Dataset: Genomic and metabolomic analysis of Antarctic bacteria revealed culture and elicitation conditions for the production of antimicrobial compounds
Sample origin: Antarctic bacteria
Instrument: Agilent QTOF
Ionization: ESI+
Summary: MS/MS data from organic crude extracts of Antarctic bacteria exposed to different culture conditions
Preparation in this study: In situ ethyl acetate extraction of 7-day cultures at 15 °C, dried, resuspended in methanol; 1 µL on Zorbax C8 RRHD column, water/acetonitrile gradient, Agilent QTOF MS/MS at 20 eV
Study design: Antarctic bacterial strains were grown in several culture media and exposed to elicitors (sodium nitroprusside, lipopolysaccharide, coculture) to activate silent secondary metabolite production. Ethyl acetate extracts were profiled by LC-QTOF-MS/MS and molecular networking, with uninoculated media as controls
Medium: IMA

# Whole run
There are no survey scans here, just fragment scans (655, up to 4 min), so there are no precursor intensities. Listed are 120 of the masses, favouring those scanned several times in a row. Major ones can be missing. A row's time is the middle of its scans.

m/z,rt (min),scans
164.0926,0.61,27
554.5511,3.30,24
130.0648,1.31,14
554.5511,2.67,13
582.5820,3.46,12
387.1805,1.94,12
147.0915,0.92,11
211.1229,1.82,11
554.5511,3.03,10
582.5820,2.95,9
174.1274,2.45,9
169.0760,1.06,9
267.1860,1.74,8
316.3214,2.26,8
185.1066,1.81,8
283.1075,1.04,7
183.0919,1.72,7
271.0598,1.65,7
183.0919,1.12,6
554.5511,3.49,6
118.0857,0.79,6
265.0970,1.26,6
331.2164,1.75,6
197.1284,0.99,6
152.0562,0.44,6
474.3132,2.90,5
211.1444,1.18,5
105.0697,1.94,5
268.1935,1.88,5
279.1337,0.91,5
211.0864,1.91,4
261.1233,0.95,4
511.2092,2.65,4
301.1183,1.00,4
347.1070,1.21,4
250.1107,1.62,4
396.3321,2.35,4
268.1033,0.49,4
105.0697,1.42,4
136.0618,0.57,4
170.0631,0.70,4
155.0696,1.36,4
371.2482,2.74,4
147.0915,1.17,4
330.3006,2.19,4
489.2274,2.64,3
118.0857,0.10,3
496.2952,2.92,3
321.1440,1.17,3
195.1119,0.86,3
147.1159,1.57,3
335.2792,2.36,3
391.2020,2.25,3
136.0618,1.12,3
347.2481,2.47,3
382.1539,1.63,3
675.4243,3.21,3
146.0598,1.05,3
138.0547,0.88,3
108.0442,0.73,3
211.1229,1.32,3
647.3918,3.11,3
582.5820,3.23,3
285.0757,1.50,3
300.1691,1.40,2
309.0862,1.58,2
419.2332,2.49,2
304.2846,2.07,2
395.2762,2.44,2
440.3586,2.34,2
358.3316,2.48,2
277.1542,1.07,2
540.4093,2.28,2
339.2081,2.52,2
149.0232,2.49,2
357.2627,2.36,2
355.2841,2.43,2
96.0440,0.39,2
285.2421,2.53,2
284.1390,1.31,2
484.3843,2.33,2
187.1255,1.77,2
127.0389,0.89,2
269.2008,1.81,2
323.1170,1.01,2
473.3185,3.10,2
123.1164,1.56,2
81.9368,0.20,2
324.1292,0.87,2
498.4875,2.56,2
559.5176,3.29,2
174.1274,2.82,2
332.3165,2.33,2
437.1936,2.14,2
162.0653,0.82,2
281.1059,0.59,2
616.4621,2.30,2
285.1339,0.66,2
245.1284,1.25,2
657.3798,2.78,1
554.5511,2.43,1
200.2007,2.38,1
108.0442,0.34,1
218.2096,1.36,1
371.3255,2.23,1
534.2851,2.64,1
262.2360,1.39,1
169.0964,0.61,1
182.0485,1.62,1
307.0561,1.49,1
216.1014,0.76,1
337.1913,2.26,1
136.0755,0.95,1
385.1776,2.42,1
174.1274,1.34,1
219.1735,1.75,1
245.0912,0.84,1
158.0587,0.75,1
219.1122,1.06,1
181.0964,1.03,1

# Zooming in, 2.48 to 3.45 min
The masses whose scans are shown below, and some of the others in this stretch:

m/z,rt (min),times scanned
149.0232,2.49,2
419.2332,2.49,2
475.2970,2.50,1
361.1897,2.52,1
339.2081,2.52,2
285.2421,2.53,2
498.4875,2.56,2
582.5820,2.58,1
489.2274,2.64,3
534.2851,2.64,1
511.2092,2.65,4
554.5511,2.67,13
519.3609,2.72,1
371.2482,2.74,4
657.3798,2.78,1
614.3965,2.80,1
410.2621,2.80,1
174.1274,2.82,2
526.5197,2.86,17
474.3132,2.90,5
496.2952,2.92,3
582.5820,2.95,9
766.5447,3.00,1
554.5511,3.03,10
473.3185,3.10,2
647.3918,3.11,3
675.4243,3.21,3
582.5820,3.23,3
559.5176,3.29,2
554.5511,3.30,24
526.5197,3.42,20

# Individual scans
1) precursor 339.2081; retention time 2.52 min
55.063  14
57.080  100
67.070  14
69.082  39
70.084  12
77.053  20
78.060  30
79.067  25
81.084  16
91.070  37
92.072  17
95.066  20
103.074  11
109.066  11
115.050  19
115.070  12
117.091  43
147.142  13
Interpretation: Ion formula probably C21H27N2O2+. A better scan would help confirm this. Some main peaks are unassigned, so the spectrum may be mixed.

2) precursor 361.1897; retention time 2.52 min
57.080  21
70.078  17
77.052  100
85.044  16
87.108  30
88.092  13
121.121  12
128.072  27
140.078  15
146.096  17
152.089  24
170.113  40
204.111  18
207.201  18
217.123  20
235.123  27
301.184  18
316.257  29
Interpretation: Ion formula probably C21H26N2NaO2+. This ion alone may not settle the call. Some main peaks are unassigned, so the spectrum may be mixed.

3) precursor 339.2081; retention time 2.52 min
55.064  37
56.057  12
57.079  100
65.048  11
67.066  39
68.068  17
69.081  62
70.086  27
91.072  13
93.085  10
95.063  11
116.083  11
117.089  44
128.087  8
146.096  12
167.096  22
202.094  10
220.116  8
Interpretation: Ion formula probably C21H27N2O2+. A better scan would help confirm this. Some main peaks are unassigned, so the spectrum may be mixed.

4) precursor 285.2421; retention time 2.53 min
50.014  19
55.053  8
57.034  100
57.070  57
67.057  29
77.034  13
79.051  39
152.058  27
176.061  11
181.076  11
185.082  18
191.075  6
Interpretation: Ion C17H33O3+, likely [M+H]+ of C17H32O3; structure open. A better scan would help confirm this. Estimated probability 0.80.
Peak formulas, by exact mass:
57.070 C4H9+
57.034 C3H5O+
55.053 C4H7+

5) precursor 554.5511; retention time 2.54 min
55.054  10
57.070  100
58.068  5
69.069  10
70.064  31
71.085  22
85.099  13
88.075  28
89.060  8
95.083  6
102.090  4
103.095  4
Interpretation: Ion formula probably C35H72NO3+. Estimated probability 0.88.
Peak formulas, by exact mass:
71.085 C5H11+
69.069 C5H9+
57.070 C4H9+
55.054 C4H7+

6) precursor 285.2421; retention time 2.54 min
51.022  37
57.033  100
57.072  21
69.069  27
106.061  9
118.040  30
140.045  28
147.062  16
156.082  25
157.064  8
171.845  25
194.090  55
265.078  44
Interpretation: Ion formula C17H33O3+; adduct and structure open. A better scan would help confirm this. Some main peaks are unassigned, so the spectrum may be mixed.

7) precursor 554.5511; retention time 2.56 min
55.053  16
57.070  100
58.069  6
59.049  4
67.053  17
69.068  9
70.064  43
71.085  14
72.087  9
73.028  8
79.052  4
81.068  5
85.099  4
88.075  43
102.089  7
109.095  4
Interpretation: Ion formula probably C35H72NO3+. Estimated probability 0.88.
Peak formulas, by exact mass:
85.099 C6H13+
73.028 C3H5O2+
71.085 C5H11+
69.068 C5H9+
67.053 C5H7+
59.049 C3H7O+
57.070 C4H9+
55.053 C4H7+

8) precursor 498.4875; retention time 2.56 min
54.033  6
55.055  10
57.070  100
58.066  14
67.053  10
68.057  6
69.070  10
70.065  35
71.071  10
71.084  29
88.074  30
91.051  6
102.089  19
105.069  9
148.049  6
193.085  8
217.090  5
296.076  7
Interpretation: Ion formula C31H64NO3+; adduct and structure open. Estimated probability 0.93.
Peak formulas, by exact mass:
105.069 C8H9+
71.084 C5H11+
69.070 C5H9+
67.053 C5H7+
57.070 C4H9+
55.055 C4H7+

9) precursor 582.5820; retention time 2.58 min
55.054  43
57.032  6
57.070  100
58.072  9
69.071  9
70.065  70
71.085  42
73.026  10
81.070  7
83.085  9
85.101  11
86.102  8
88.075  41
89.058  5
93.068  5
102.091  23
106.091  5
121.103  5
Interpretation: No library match. Candidate ion formulas, none certain: C37H76NO3+ 0.70. Top candidate: [M+H]+ of C37H75NO3. If C37H76NO3+: assigned ions: 102.091 C5H12NO+, 88.075 C4H10NO+, 85.101 C6H13+, 83.085 C6H11+, 81.070 C6H9+, 71.085 C5H11+, 70.065 C4H8N+, 69.071 C5H9+, 57.070 C4H9+, 57.032 C3H5O+, 55.054 C4H7+.

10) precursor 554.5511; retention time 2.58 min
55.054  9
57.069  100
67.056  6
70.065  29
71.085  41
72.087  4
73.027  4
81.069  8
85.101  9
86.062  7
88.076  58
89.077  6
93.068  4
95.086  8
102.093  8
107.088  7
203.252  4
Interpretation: Ion formula probably C35H72NO3+. Estimated probability 0.88.
Peak formulas, by exact mass:
95.086 C7H11+
93.068 C7H9+
85.101 C6H13+
81.069 C6H9+
73.027 C3H5O2+
71.085 C5H11+
67.056 C5H7+
57.069 C4H9+
55.054 C4H7+

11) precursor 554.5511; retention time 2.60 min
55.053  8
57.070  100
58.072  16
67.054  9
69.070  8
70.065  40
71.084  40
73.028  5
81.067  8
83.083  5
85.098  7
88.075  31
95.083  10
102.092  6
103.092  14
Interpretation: Ion formula probably C35H72NO3+. Estimated probability 0.88.
Peak formulas, by exact mass:
73.028 C3H5O2+
71.084 C5H11+
69.070 C5H9+
67.054 C5H7+
57.070 C4H9+
55.053 C4H7+

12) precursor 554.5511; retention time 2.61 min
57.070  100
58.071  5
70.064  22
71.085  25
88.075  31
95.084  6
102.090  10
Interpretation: Ion formula probably C35H72NO3+. Estimated probability 0.88.
Peak formulas, by exact mass:
95.084 C7H11+
71.085 C5H11+
57.070 C4H9+

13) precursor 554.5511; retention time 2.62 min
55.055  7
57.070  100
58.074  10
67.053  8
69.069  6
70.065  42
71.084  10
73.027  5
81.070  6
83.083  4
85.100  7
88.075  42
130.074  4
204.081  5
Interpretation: Ion formula probably C35H72NO3+. Estimated probability 0.88.
Peak formulas, by exact mass:
85.100 C6H13+
81.070 C6H9+
73.027 C3H5O2+
71.084 C5H11+
69.069 C5H9+
67.053 C5H7+
57.070 C4H9+
55.055 C4H7+

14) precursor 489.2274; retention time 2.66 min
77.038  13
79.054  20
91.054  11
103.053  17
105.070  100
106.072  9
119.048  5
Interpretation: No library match. Candidate ion formulas, none certain: C21H38NaO11+ 0.11. Low-mass fragments fit 105.070 C8H9+, 91.054 C7H7+.

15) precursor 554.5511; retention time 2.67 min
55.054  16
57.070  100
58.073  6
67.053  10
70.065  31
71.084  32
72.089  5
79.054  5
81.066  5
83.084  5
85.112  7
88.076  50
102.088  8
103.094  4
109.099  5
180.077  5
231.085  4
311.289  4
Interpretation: Ion formula probably C35H72NO3+. Estimated probability 0.88.
Peak formulas, by exact mass:
83.084 C6H11+
79.054 C6H7+
71.084 C5H11+
67.053 C5H7+
57.070 C4H9+
55.054 C4H7+

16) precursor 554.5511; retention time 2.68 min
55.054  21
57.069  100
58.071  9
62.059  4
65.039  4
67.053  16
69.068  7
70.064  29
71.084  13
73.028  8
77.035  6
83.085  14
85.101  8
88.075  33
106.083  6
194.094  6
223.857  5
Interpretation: Ion formula probably C35H72NO3+. Estimated probability 0.88.
Peak formulas, by exact mass:
85.101 C6H13+
83.085 C6H11+
73.028 C3H5O2+
71.084 C5H11+
67.053 C5H7+
65.039 C5H5+
57.069 C4H9+
55.054 C4H7+

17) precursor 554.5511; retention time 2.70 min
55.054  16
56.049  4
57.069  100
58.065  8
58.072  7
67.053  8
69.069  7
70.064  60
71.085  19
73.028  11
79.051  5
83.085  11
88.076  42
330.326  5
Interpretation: Ion formula probably C35H72NO3+. Estimated probability 0.88.
Peak formulas, by exact mass:
83.085 C6H11+
73.028 C3H5O2+
71.085 C5H11+
69.069 C5H9+
67.053 C5H7+
57.069 C4H9+
55.054 C4H7+

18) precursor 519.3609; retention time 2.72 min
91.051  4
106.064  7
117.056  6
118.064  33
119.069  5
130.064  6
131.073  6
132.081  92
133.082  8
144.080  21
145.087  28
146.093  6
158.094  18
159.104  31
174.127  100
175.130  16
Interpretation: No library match. No confident formula. Low-mass fragments fit 174.127 C12H16N+, 144.080 C10H10N+, 132.081 C9H10N+.

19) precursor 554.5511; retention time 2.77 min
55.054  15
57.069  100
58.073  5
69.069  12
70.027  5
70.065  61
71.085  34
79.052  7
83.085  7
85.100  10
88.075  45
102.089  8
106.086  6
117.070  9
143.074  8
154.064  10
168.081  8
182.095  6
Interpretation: Ion formula probably C35H72NO3+. Estimated probability 0.88.
Peak formulas, by exact mass:
117.070 C9H9+
85.100 C6H13+
83.085 C6H11+
79.052 C6H7+
71.085 C5H11+
69.069 C5H9+
57.069 C4H9+
55.054 C4H7+

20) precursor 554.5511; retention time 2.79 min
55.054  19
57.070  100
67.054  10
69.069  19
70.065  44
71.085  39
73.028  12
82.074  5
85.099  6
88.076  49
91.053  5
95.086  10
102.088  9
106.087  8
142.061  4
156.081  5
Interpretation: Ion formula probably C35H72NO3+. Estimated probability 0.88.
Peak formulas, by exact mass:
95.086 C7H11+
91.053 C7H7+
85.099 C6H13+
73.028 C3H5O2+
71.085 C5H11+
69.069 C5H9+
67.054 C5H7+
57.070 C4H9+
55.054 C4H7+

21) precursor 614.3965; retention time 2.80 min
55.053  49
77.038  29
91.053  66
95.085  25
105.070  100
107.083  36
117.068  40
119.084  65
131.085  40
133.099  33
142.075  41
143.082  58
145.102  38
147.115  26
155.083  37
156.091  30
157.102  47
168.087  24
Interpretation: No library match. No confident formula. Low-mass fragments fit 105.070 C8H9+, 55.053 C4H7+.

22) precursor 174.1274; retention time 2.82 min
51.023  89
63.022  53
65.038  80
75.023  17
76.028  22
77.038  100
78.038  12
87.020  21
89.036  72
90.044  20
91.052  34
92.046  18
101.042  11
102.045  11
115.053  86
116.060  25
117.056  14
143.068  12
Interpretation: Ion formula C12H16N+; adduct and structure open. Estimated probability 1.00.
Peak formulas, by exact mass:
115.053 C9H7+ (loss of C3H9N)
77.038 C6H5+ (loss of C6H11N)
65.038 C5H5+
63.022 C5H3+
51.023 C4H3+

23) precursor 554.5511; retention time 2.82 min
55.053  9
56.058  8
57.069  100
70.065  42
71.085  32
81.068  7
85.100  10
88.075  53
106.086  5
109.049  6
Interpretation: Ion formula probably C35H72NO3+. Estimated probability 0.88.
Peak formulas, by exact mass:
85.100 C6H13+
71.085 C5H11+
57.069 C4H9+
55.053 C4H7+

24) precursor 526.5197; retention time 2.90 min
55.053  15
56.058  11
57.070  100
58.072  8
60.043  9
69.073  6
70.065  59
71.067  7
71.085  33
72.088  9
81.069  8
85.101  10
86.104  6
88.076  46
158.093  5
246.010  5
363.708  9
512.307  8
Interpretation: Ion formula C33H68NO3+; adduct and structure open. Estimated probability 0.96.
Peak formulas, by exact mass:
85.101 C6H13+
81.069 C6H9+
71.085 C5H11+
57.070 C4H9+
55.053 C4H7+

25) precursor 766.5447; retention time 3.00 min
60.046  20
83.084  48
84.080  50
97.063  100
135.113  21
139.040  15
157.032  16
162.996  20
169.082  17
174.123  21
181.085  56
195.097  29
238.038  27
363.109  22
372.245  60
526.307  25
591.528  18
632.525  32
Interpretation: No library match. No confident formula. Low-mass fragments fit 84.080 C5H10N+, 83.084 C6H11+.

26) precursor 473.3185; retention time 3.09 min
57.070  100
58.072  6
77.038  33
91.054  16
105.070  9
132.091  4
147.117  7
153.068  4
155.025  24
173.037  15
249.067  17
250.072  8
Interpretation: Ion formula C29H46O3P+; adduct and structure open. Estimated probability 0.98. Likely class: Benzene and substituted derivatives.
Peak formulas, by exact mass:
147.117 C11H15+
105.070 C8H9+
91.054 C7H7+
77.038 C6H5+
57.070 C4H9+

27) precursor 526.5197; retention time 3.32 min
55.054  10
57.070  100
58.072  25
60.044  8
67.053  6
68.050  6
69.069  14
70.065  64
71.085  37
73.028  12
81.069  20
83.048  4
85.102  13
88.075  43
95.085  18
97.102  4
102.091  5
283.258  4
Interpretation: Ion formula C33H68NO3+; adduct and structure open. Estimated probability 0.96.
Peak formulas, by exact mass:
97.102 C7H13+
95.085 C7H11+
85.102 C6H13+
83.048 C5H7O+
81.069 C6H9+
73.028 C3H5O2+
71.085 C5H11+
69.069 C5H9+
67.053 C5H7+
57.070 C4H9+
55.054 C4H7+

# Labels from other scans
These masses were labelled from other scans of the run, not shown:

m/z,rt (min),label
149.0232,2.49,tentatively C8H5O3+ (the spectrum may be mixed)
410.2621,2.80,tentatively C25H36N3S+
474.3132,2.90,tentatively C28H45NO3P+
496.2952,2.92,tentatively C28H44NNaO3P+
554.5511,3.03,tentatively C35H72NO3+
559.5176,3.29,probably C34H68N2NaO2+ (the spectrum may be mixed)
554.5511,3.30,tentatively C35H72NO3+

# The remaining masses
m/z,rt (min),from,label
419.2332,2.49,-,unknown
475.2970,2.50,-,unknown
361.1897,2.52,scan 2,tentatively C21H26N2NaO2+ (the spectrum may be mixed)
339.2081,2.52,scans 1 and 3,tentatively C21H27N2O2+ (the spectrum may be mixed)
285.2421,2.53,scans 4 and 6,probably C17H32O3 [M+H]+
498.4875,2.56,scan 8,C31H64NO3+
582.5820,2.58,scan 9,unknown
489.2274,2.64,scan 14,unknown
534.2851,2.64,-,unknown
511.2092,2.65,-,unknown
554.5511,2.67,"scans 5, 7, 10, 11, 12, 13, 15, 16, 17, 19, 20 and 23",tentatively C35H72NO3+
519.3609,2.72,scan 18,unknown
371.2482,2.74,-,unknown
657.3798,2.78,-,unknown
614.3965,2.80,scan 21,unknown
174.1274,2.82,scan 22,C12H16N+
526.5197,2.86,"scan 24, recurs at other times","C33H68NO3+ (perhaps background, or a peak's tail)"
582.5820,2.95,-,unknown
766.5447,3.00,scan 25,unknown
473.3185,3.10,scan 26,C29H46O3P+
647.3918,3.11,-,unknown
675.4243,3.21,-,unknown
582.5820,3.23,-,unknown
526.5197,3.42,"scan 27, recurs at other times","C33H68NO3+ (perhaps background, or a peak's tail)"